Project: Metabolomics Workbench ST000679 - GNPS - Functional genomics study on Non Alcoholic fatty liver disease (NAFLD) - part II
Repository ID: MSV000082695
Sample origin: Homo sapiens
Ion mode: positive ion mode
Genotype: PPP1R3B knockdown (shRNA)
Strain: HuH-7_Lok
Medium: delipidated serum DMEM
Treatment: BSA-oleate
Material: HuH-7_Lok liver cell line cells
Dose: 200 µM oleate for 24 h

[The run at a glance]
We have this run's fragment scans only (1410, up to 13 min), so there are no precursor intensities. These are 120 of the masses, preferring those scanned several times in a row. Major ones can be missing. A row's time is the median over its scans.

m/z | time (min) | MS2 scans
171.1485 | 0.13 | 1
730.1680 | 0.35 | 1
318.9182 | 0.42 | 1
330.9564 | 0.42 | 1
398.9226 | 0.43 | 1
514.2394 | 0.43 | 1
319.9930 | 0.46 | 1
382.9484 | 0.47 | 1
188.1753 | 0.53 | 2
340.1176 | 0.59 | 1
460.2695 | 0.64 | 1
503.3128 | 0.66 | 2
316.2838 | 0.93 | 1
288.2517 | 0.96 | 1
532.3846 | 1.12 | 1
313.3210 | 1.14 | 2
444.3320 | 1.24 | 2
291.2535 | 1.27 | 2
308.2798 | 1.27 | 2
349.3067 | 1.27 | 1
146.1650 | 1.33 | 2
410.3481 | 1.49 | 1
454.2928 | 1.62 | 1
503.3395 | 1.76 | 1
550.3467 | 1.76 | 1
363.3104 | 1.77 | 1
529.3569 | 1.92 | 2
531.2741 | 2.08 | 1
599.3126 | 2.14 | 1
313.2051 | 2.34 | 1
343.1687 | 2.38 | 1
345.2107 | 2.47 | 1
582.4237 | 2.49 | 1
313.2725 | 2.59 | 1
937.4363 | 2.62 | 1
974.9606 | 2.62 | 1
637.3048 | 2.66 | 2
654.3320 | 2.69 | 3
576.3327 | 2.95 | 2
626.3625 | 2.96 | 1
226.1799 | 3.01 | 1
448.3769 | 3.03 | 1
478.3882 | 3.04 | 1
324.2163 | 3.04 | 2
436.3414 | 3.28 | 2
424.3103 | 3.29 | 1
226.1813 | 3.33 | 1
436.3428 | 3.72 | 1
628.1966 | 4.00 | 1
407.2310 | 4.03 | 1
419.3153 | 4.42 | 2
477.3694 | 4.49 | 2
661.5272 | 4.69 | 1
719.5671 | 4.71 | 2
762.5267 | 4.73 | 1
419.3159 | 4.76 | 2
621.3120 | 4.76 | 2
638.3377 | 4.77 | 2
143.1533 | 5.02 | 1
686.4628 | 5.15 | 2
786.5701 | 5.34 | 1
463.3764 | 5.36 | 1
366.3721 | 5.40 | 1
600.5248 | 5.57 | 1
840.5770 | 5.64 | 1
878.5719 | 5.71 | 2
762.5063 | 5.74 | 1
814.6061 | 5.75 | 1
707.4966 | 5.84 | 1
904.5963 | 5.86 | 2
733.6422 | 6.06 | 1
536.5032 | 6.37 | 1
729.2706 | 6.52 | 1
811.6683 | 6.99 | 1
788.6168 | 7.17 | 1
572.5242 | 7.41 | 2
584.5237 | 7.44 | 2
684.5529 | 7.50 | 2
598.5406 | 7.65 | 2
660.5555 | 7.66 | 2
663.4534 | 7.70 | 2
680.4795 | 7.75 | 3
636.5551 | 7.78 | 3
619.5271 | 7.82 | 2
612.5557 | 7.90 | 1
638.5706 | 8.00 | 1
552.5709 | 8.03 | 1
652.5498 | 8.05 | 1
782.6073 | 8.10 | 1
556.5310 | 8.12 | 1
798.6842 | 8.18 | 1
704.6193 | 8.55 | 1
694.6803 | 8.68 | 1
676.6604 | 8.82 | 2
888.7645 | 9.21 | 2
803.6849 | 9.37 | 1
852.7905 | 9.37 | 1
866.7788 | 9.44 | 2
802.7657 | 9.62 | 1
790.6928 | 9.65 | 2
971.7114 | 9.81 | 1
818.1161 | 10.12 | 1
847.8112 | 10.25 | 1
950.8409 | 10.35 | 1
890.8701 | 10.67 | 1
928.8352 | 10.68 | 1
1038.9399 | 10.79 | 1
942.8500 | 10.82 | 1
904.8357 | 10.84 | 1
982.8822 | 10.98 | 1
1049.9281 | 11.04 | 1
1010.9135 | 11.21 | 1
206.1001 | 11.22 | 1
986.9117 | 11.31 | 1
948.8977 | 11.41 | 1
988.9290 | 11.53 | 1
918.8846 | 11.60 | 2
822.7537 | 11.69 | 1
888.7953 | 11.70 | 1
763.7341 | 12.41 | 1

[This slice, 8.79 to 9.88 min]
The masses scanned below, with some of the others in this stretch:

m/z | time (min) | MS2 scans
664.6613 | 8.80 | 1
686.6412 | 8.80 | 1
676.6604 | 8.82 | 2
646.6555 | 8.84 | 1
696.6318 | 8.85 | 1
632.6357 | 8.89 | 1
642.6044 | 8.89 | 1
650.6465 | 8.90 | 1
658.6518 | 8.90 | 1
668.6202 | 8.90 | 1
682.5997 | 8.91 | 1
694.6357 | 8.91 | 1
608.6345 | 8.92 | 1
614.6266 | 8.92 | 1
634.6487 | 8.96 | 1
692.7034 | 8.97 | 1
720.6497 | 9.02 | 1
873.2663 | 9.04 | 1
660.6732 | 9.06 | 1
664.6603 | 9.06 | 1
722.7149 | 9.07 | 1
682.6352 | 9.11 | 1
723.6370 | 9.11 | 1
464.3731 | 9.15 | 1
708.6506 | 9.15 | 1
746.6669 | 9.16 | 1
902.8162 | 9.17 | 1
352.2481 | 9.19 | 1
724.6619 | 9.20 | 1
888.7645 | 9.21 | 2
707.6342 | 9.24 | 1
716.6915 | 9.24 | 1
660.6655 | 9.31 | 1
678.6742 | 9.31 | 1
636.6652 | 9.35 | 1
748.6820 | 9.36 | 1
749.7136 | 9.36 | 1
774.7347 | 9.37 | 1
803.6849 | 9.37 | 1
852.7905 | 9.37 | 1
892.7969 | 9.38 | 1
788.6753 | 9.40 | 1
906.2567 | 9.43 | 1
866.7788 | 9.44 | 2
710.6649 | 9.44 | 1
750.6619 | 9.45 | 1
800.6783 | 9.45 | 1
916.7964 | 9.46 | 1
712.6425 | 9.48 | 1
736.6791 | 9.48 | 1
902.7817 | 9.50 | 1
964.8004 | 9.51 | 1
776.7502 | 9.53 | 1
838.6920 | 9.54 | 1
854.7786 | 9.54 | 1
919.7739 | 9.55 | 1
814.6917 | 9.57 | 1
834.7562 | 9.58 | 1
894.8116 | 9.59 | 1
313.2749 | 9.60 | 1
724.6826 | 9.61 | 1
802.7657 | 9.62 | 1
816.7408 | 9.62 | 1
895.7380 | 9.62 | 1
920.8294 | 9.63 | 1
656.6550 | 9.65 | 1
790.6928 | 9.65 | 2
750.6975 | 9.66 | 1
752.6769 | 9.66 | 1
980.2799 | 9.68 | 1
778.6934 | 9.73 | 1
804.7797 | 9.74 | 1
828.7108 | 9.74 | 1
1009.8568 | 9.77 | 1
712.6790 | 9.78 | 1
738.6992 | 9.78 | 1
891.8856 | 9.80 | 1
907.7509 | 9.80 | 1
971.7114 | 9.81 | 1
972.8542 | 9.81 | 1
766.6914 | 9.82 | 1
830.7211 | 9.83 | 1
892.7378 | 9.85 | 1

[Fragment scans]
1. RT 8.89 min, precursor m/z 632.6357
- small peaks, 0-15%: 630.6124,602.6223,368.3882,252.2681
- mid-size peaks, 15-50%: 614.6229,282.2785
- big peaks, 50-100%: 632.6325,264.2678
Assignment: The ion is C42H82NO2+. Class: Sphingolipids.
Fragment ions:
  632.6325 C42H82NO2+ precursor
  614.6229 C42H80NO+
  602.6223 C41H80NO+
  368.3882 C24H50NO+
  282.2785 C18H36NO+
  264.2678 C18H34N+
  252.2681 C17H34N+

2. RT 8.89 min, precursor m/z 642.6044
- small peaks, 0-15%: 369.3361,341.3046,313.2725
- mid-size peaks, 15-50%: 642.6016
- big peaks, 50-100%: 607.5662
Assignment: Best ion formula, uncertain: C39H80NO5+.
Fragment ions:
  642.6016 C39H80NO5+ precursor
  607.5662 C39H75O4+
  369.3361 C23H45O3+
  341.3046 C21H41O3+
  313.2725 C19H37O3+

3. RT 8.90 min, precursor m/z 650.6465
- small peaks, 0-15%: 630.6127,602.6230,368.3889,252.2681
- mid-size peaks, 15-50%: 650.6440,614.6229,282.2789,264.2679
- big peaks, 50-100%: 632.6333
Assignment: Lipid: Cer 18:1;O2/24:0 (C42H83NO3, [M+H]+). Double-bond positions are not determined.
Fragment ions:
  650.6440 C42H84NO3+ precursor
  632.6333 C42H82NO2+
  614.6229 C42H80NO+
  602.6230 C41H80NO+
  368.3889 C24H50NO+
  282.2789 C18H36NO+
  264.2679 C18H34N+
  252.2681 C17H34N+

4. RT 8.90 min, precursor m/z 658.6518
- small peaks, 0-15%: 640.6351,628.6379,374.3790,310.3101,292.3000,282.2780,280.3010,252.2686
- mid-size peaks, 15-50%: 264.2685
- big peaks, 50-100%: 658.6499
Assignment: The ion is C44H84NO2+. Class: Sphingolipids.
Fragment ions:
  658.6499 C44H84NO2+ precursor
  640.6351 C44H82NO+
  628.6379 C43H82NO+
  374.3790 C26H48N+
  310.3101 C20H40NO+
  292.3000 C20H38N+
  282.2780 C18H36NO+
  280.3010 C19H38N+
  264.2685 C18H34N+
  252.2686 C17H34N+

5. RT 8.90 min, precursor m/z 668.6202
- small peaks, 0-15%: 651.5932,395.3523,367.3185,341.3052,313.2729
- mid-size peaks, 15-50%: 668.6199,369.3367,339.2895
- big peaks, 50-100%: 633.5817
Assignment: Lipid: DG 18:1_20:0 (C41H78O5, [M+NH4]+). Double-bond positions are not determined.
Fragment ions:
  668.6199 C41H82NO5+ precursor
  651.5932 C41H79O5+
  633.5817 C41H77O4+
  395.3523 C25H47O3+
  369.3367 C23H45O3+
  367.3185 C23H43O3+
  339.2895 C21H39O3+
  313.2729 C19H37O3+

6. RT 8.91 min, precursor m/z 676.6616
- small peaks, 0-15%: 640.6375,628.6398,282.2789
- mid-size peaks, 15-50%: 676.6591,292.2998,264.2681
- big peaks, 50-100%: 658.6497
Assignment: Tentatively the lipid Cer 44:2;O2 (C44H85NO3, [M+H]+).
Fragment ions:
  676.6591 C44H86NO3+ precursor
  658.6497 C44H84NO2+
  640.6375 C44H82NO+
  292.2998 C20H38N+
  282.2789 C18H36NO+
  264.2681 C18H34N+

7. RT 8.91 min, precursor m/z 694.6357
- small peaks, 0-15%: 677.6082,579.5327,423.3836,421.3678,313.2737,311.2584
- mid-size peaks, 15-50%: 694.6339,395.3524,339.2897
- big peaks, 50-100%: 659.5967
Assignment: Level 3: DG 40:2 | C43H80O5 | [M+NH4]+.
Fragment ions:
  694.6339 C43H84NO5+ precursor
  677.6082 C43H81O5+
  659.5967 C43H79O4+
  579.5327 C37H71O4+
  423.3836 C27H51O3+
  421.3678 C27H49O3+
  395.3524 C25H47O3+
  339.2897 C21H39O3+
  313.2737 C19H37O3+
  311.2584 C19H35O3+

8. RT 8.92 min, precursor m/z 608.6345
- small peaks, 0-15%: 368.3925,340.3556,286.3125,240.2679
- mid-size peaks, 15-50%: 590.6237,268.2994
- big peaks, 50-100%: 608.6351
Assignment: Ion C40H82NO2+, likely [M+H]+ of C40H81NO2; structure open. Class: Fatty Acyls.
Fragment ions:
  608.6351 C40H82NO2+ precursor
  590.6237 C40H80NO+
  340.3556 C22H46NO+
  268.2994 C18H38N+
  240.2679 C16H34N+

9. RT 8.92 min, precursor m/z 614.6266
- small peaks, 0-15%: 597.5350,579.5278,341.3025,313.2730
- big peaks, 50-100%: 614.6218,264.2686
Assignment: Appears at about the same time as scan 3, and the two masses fit one molecule, C42H83NO3, as [M+H]+ there and [M+H-2H2O]+ here. Tentatively the lipid Cer 42:1;O2 (C42H83NO3, [M+H-2H2O]+).
Fragment ions:
  614.6218 C42H80NO+ precursor
  264.2686 C18H34N+

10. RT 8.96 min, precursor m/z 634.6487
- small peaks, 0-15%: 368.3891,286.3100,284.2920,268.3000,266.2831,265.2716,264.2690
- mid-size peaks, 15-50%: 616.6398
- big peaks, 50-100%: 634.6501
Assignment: The ion is C42H84NO2+.
Fragment ions:
  634.6501 C42H84NO2+ precursor
  616.6398 C42H82NO+
  368.3891 C24H50NO+
  286.3100 C18H40NO+
  268.3000 C18H38N+
  266.2831 C18H36N+
  264.2690 C18H34N+

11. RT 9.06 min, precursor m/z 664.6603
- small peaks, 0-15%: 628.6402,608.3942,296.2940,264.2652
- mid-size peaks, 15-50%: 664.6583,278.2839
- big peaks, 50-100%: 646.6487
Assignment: Ion C43H86NO3+, likely [M+H]+ of C43H85NO3; structure open. Class: Sphingolipids.
Fragment ions:
  664.6583 C43H86NO3+ precursor
  646.6487 C43H84NO2+
  628.6402 C43H82NO+
  296.2940 C19H38NO+
  278.2839 C19H36N+

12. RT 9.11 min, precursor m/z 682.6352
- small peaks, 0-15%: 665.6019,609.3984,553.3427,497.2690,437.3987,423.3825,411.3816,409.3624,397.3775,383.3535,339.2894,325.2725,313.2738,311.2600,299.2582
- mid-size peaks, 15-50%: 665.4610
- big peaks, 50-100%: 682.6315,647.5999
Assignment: Best ion formula, uncertain: C42H84NO5+.
Fragment ions:
  682.6315 C42H84NO5+ precursor
  647.5999 C42H79O4+
  437.3987 C28H53O3+
  423.3825 C27H51O3+
  411.3816 C26H51O3+
  383.3535 C24H47O3+
  339.2894 C21H39O3+
  325.2725 C20H37O3+
  313.2738 C19H37O3+
  299.2582 C18H35O3+

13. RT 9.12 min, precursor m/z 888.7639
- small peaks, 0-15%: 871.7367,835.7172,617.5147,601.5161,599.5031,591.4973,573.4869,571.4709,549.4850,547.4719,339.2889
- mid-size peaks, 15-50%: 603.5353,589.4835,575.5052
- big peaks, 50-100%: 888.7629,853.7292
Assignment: Ion C55H102NO7+, likely [M+NH4]+ of C55H98O7; structure open. Class: Glycerolipids.
Fragment ions:
  888.7629 C55H102NO7+ precursor
  871.7367 C55H99O7+
  853.7292 C55H97O6+
  835.7172 C55H95O5+
  617.5147 C39H69O5+
  603.5353 C39H71O4+
  601.5161 C39H69O4+
  599.5031 C39H67O4+
  591.4973 C37H67O5+
  589.4835 C37H65O5+
  575.5052 C37H67O4+
  573.4869 C37H65O4+
  571.4709 C37H63O4+
  547.4719 C35H63O4+
  339.2889 C21H39O3+

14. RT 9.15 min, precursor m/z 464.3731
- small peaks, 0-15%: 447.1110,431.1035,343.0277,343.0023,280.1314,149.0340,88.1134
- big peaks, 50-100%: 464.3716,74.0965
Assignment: Ranked ion formulas (unconfirmed): C28H50NO4+ 0.10. Fragments with one fitting formula: 74.0965 C4H12N+.

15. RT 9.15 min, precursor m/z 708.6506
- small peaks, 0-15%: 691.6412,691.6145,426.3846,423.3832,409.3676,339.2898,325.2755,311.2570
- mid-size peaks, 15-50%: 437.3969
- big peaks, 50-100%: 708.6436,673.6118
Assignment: Lipid: DG 41:2 (C44H82O5, [M+NH4]+).
Fragment ions:
  708.6436 C44H86NO5+ precursor
  673.6118 C44H81O4+
  437.3969 C28H53O3+
  423.3832 C27H51O3+
  409.3676 C26H49O3+
  339.2898 C21H39O3+
  311.2570 C19H35O3+

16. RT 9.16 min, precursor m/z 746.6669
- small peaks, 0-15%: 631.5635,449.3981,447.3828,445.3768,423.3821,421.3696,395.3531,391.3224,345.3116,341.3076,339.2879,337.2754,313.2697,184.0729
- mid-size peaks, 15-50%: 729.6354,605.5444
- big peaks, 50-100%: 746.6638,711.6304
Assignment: Ion C47H88NO5+, likely [M+NH4]+ of C47H84O5; structure open. Class: Glycerolipids.
Fragment ions:
  746.6638 C47H88NO5+ precursor
  729.6354 C47H85O5+
  711.6304 C47H83O4+
  449.3981 C29H53O3+
  447.3828 C29H51O3+
  423.3821 C27H51O3+
  395.3531 C25H47O3+
  341.3076 C24H39N+•
  339.2879 C21H39O3+

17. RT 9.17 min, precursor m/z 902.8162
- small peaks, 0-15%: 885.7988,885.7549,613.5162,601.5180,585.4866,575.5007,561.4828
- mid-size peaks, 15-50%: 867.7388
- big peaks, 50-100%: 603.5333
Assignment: Level 3: TG 54:3 | C57H104O6 | [M+NH4]+. Only the total of carbons and double bonds is known.
Fragment ions:
  603.5333 C39H71O4+
  575.5007 C37H67O4+

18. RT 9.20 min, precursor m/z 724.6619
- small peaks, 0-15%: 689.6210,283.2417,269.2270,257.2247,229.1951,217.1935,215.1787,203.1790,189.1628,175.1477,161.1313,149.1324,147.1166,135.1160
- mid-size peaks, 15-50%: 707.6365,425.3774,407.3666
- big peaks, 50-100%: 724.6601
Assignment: Ion C48H86NO3+, likely [M+NH4]+ of C48H82O3; structure open.
Fragment ions:
  724.6601 C48H86NO3+ precursor
  707.6365 C48H83O3+
  689.6210 C48H81O2+
  425.3774 C30H49O+
  407.3666 C30H47+
  283.2417 C21H31+
  269.2270 C20H29+
  257.2247 C19H29+
  229.1951 C17H25+
  217.1935 C16H25+
  215.1787 C16H23+
  203.1790 C15H23+
  189.1628 C14H21+
  175.1477 C13H19+
  161.1313 C12H17+
  149.1324 C11H17+
  147.1166 C11H15+
  135.1160 C10H15+

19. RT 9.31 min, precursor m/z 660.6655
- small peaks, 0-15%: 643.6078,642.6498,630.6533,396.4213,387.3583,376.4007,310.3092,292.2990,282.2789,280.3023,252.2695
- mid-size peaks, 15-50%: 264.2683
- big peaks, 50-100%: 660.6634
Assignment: The ion is C44H86NO2+. Class: Sphingolipids.
Fragment ions:
  660.6634 C44H86NO2+ precursor
  642.6498 C44H84NO+
  630.6533 C43H84NO+
  310.3092 C20H40NO+
  292.2990 C20H38N+
  282.2789 C18H36NO+
  264.2683 C18H34N+
  252.2695 C17H34N+

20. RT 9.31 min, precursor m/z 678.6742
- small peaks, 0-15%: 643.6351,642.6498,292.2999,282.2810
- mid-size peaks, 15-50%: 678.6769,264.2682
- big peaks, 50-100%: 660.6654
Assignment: Tentatively the lipid Cer 44:1;O2 (C44H87NO3, [M+H]+).
Fragment ions:
  678.6769 C44H88NO3+ precursor
  660.6654 C44H86NO2+
  643.6351 C44H83O2+
  642.6498 C44H84NO+
  292.2999 C20H38N+
  264.2682 C18H34N+

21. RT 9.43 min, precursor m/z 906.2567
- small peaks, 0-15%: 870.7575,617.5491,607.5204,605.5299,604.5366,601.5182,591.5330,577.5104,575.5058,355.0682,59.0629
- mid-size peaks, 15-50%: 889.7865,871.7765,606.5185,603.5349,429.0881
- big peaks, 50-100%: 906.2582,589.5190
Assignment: Likely siloxane background ion. This scan alone may not settle the call.

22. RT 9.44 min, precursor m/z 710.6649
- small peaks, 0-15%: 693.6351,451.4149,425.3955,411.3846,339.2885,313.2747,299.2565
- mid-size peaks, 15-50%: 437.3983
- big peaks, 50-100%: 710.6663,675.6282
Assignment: Ion C44H88NO5+, likely [M+NH4]+ of C44H84O5; structure open. Class: Glycerolipids.
Fragment ions:
  710.6663 C44H88NO5+ precursor
  693.6351 C44H85O5+
  675.6282 C44H83O4+
  451.4149 C29H55O3+
  437.3983 C28H53O3+
  425.3955 C27H53O3+
  411.3846 C26H51O3+
  339.2885 C21H39O3+
  313.2747 C19H37O3+
  299.2565 C18H35O3+

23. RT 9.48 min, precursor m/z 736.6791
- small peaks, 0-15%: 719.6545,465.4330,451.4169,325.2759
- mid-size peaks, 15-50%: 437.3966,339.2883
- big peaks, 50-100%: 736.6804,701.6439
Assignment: Level 3: DG 18:1_25:1 | C46H86O5 | [M+NH4]+.
Fragment ions:
  736.6804 C46H90NO5+ precursor
  719.6545 C46H87O5+
  701.6439 C46H85O4+
  451.4169 C29H55O3+
  437.3966 C28H53O3+
  339.2883 C21H39O3+

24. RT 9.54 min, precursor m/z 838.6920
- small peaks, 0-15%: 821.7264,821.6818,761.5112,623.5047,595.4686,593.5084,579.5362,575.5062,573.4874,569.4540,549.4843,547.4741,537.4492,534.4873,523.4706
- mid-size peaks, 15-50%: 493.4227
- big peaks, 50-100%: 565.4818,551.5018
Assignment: Ion C53H92NO6+, likely [M+NH4]+ of C53H88O6; structure open. Class: Glycerolipids.
Fragment ions:
  623.5047 C41H67O4+
  595.4686 C39H63O4+
  579.5362 C37H71O4+
  573.4874 C37H65O4+
  569.4540 C37H61O4+
  565.4818 C35H65O5+
  551.5018 C35H67O4+
  549.4843 C35H65O4+
  537.4492 C33H61O5+
  534.4873 C34H64NO3+
  523.4706 C33H63O4+
  493.4227 C31H57O4+

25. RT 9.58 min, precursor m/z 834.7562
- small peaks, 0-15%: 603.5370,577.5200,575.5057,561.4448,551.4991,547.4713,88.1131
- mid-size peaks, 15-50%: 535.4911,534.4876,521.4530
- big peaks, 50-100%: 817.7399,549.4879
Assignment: Best ion formula, uncertain: C52H100NO6+. Another ion of the same compound would help confirm this.
Fragment ions:
  577.5200 C37H69O4+
  575.5057 C37H67O4+
  551.4991 C35H67O4+
  549.4879 C35H65O4+
  547.4713 C35H63O4+
  534.4876 C34H64NO3+
  521.4530 C33H61O4+

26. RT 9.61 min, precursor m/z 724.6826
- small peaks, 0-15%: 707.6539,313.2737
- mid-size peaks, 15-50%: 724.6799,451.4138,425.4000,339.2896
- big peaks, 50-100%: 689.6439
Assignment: [M+NH4]+ of DG 42:1, C45H86O5 (rule-based lipid annotation). Only the total of carbons and double bonds is known.
Fragment ions:
  724.6799 C45H90NO5+ precursor
  707.6539 C45H87O5+
  689.6439 C45H85O4+
  451.4138 C29H55O3+
  425.4000 C27H53O3+
  339.2896 C21H39O3+
  313.2737 C19H37O3+

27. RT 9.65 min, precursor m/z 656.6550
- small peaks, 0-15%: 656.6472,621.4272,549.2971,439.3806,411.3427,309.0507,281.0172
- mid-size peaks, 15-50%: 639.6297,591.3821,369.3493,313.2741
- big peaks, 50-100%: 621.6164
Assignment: Ranked ion formulas (unconfirmed): C41H86NO4+ 0.74. The first would be C41H82O4 as [M+NH4]+. Assuming C41H86NO4+: peaks explained: 639.6297 C41H83O4+, 621.6164 C41H81O3+, 313.2741 C19H37O3+. Losses from the precursor: NH3 to 639.6297, H2O + NH3 to 621.6164.

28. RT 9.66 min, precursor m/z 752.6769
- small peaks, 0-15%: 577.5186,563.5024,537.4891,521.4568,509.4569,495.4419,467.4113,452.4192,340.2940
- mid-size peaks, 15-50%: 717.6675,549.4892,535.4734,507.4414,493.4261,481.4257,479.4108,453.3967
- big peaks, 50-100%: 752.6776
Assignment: triacylglycerol; TG 43:1; C46H86O6; [M+NH4]+. Sum composition; the individual chains are not resolved.
Fragment ions:
  752.6776 C46H90NO6+ precursor
  577.5186 C37H69O4+
  563.5024 C36H67O4+
  549.4892 C35H65O4+
  537.4891 C34H65O4+
  535.4734 C34H63O4+
  521.4568 C33H61O4+
  509.4569 C32H61O4+
  507.4414 C32H59O4+
  495.4419 C31H59O4+
  493.4261 C31H57O4+
  481.4257 C30H57O4+
  479.4108 C30H55O4+
  467.4113 C29H55O4+

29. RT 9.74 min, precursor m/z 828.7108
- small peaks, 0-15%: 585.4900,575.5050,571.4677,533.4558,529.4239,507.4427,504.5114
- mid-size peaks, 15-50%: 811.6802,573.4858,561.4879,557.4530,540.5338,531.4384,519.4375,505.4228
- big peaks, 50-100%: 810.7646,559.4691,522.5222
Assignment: The ion is C52H94NO6+. Class: Glycerolipids.
Fragment ions:
  811.6802 C52H91O6+
  585.4900 C38H65O4+
  575.5050 C37H67O4+
  573.4858 C37H65O4+
  571.4677 C37H63O4+
  561.4879 C36H65O4+
  559.4691 C36H63O4+
  557.4530 C36H61O4+
  540.5338 C34H70NO3+
  533.4558 C34H61O4+
  531.4384 C34H59O4+
  529.4239 C34H57O4+
  522.5222 C34H68NO2+
  519.4375 C33H59O4+
  505.4228 C32H57O4+
  504.5114 C34H66NO+

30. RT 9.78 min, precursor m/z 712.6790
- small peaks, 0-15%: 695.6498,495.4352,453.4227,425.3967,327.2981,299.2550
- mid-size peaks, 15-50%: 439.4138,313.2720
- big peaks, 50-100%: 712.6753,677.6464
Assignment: [M+NH4]+ of DG 16:0_25:0, C44H86O5 (rule-based lipid annotation). Branching and the place of the chain on the backbone are not determined.
Fragment ions:
  712.6753 C44H90NO5+ precursor
  695.6498 C44H87O5+
  677.6464 C44H85O4+
  439.4138 C28H55O3+
  313.2720 C19H37O3+

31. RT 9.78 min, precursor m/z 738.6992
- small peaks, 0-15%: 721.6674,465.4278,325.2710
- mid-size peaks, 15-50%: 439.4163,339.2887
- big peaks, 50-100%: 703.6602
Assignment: [M+NH4]+ of DG 18:1_25:0, C46H88O5 (rule-based lipid annotation).
Fragment ions:
  721.6674 C46H89O5+
  703.6602 C46H87O4+
  439.4163 C28H55O3+
  339.2887 C21H39O3+

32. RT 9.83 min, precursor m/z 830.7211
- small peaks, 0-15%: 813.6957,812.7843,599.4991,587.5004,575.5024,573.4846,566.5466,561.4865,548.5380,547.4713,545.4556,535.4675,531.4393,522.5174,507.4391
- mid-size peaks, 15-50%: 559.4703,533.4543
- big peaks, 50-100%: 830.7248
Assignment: The ion is C52H96NO6+. Class: Glycerolipids.
Fragment ions:
  830.7248 C52H96NO6+ precursor
  813.6957 C52H93O6+
  599.4991 C39H67O4+
  587.5004 C38H67O4+
  575.5024 C37H67O4+
  573.4846 C37H65O4+
  566.5466 C36H72NO3+
  561.4865 C36H65O4+
  559.4703 C36H63O4+
  548.5380 C36H70NO2+
  547.4713 C35H63O4+
  545.4556 C35H61O4+
  535.4675 C34H63O4+
  533.4543 C34H61O4+
  531.4393 C34H59O4+
  522.5174 C38H66+•
  507.4391 C32H59O4+

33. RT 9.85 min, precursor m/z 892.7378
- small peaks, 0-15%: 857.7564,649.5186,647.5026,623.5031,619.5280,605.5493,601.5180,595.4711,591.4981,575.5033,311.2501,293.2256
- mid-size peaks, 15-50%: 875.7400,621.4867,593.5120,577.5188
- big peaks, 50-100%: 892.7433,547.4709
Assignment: The ion is C57H98NO6+. Class: Glycerolipids.
Fragment ions:
  892.7433 C57H98NO6+ precursor
  875.7400 C57H97NO5+•
  649.5186 C43H69O4+
  647.5026 C43H67O4+
  623.5031 C41H67O4+
  621.4867 C41H65O4+
  619.5280 C39H71O5+
  605.5493 C39H73O4+
  601.5180 C39H69O4+
  595.4711 C39H63O4+
  593.5120 C37H69O5+
  591.4981 C37H67O5+
  577.5188 C37H69O4+
  575.5033 C37H67O4+
  547.4709 C35H63O4+
  293.2256 C22H29+

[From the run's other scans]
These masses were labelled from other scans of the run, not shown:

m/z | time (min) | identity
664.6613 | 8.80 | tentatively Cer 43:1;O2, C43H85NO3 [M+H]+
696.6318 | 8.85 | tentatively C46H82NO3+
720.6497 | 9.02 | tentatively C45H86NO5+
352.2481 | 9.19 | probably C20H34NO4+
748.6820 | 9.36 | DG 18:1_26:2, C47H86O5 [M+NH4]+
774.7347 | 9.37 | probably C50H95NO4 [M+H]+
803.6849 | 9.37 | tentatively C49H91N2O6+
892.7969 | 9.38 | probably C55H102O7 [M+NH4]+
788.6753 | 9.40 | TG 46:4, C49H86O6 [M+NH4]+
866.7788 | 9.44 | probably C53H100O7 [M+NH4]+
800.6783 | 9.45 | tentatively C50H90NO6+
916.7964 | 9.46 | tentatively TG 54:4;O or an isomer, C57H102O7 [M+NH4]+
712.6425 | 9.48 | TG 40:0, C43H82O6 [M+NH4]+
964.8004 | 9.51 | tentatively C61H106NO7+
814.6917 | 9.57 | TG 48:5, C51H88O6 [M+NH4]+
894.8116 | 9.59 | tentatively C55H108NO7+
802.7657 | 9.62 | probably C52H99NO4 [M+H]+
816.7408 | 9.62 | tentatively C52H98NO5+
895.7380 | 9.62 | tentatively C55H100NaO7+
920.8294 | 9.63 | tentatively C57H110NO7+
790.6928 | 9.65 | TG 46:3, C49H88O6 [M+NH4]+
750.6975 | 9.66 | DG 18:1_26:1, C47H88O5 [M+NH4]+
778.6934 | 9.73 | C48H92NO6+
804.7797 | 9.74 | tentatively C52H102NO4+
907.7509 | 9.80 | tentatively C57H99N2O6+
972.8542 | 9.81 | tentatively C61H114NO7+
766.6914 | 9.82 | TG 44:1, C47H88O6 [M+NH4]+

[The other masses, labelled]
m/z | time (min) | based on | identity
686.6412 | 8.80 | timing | probably [M+Na]+ of the molecule that gives 664.6613 (tentatively Cer 43:1;O2)
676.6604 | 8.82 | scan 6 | tentatively Cer 44:2;O2, C44H85NO3 [M+H]+
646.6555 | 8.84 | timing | probably [M+H-H2O]+ of the molecule that gives 664.6613 (tentatively Cer 43:1;O2)
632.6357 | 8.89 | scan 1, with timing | probably [M+H-H2O]+ of the molecule that gives 650.6465 (Cer 18:1;O2/24:0)
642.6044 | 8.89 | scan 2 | tentatively C39H80NO5+
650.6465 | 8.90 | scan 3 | Cer 18:1;O2/24:0, C42H83NO3 [M+H]+
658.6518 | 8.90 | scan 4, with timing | probably [M+H-H2O]+ of the molecule that gives 676.6604 (tentatively Cer 44:2;O2)
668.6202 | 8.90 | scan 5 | DG 18:1_20:0, C41H78O5 [M+NH4]+
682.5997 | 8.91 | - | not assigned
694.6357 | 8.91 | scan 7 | DG 40:2, C43H80O5 [M+NH4]+
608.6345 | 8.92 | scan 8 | probably C40H81NO2 [M+H]+
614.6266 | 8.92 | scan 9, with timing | probably [M+H-2H2O]+ of the molecule that gives 650.6465 (Cer 18:1;O2/24:0)
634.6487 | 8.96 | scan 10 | C42H84NO2+
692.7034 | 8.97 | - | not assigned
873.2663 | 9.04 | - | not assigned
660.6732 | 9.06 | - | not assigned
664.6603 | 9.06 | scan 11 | probably C43H85NO3 [M+H]+
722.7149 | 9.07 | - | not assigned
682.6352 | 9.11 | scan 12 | tentatively C42H84NO5+
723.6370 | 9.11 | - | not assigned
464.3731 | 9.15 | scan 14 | not assigned
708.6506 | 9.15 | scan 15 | DG 41:2, C44H82O5 [M+NH4]+
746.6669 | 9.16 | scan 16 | probably C47H84O5 [M+NH4]+
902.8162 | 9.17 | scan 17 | TG 54:3, C57H104O6 [M+NH4]+
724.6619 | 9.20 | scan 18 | probably C48H82O3 [M+NH4]+
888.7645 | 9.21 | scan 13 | probably C55H98O7 [M+NH4]+
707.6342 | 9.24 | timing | probably [M+H]+ of the molecule that gives 724.6619 (C48H82O3)
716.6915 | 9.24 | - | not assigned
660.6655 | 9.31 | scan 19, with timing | probably [M+H-H2O]+ of the molecule that gives 678.6742 (tentatively Cer 44:1;O2)
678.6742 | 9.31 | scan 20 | tentatively Cer 44:1;O2, C44H87NO3 [M+H]+
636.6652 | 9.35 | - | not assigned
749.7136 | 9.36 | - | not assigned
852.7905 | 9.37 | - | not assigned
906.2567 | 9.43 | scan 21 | probably a siloxane background ion
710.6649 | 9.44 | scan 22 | probably C44H84O5 [M+NH4]+
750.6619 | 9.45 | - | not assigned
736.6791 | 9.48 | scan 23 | DG 18:1_25:1, C46H86O5 [M+NH4]+
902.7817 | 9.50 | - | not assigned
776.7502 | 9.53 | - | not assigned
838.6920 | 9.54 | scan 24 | probably C53H88O6 [M+NH4]+
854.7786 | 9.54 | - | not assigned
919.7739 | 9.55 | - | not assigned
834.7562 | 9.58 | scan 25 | tentatively C52H100NO6+
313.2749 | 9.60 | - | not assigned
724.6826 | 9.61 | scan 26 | DG 42:1, C45H86O5 [M+NH4]+
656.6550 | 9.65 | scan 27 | not assigned
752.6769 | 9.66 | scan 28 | TG 43:1, C46H86O6 [M+NH4]+
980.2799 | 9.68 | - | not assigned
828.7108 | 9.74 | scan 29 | C52H94NO6+
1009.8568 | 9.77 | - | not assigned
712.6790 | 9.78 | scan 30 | DG 16:0_25:0, C44H86O5 [M+NH4]+
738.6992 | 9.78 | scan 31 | DG 18:1_25:0, C46H88O5 [M+NH4]+
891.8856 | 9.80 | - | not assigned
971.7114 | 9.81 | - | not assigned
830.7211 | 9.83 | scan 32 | C52H96NO6+
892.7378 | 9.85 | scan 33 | C57H98NO6+

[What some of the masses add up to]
- At 8.80 min, 3 masses probably come from one molecule, tentatively Cer 43:1;O2 (C43H85NO3): 664.6613 [M+H]+, 686.6412 [M+Na]+ and 646.6555 [M+H-H2O]+.
- At 8.82 min, 2 masses probably come from one molecule, tentatively Cer 44:2;O2 (C44H85NO3): 676.6604 [M+H]+ and 658.6518 [M+H-H2O]+.
- At 8.90 min, 3 masses probably come from one molecule, Cer 18:1;O2/24:0 (C42H83NO3): 650.6465 [M+H]+, 632.6357 [M+H-H2O]+ and 614.6266 [M+H-2H2O]+.
- At 9.20 min, 2 masses probably come from one molecule, C48H82O3: 724.6619 [M+NH4]+ and 707.6342 [M+H]+.
- At 9.31 min, 2 masses probably come from one molecule, tentatively Cer 44:1;O2 (C44H87NO3): 678.6742 [M+H]+ and 660.6655 [M+H-H2O]+.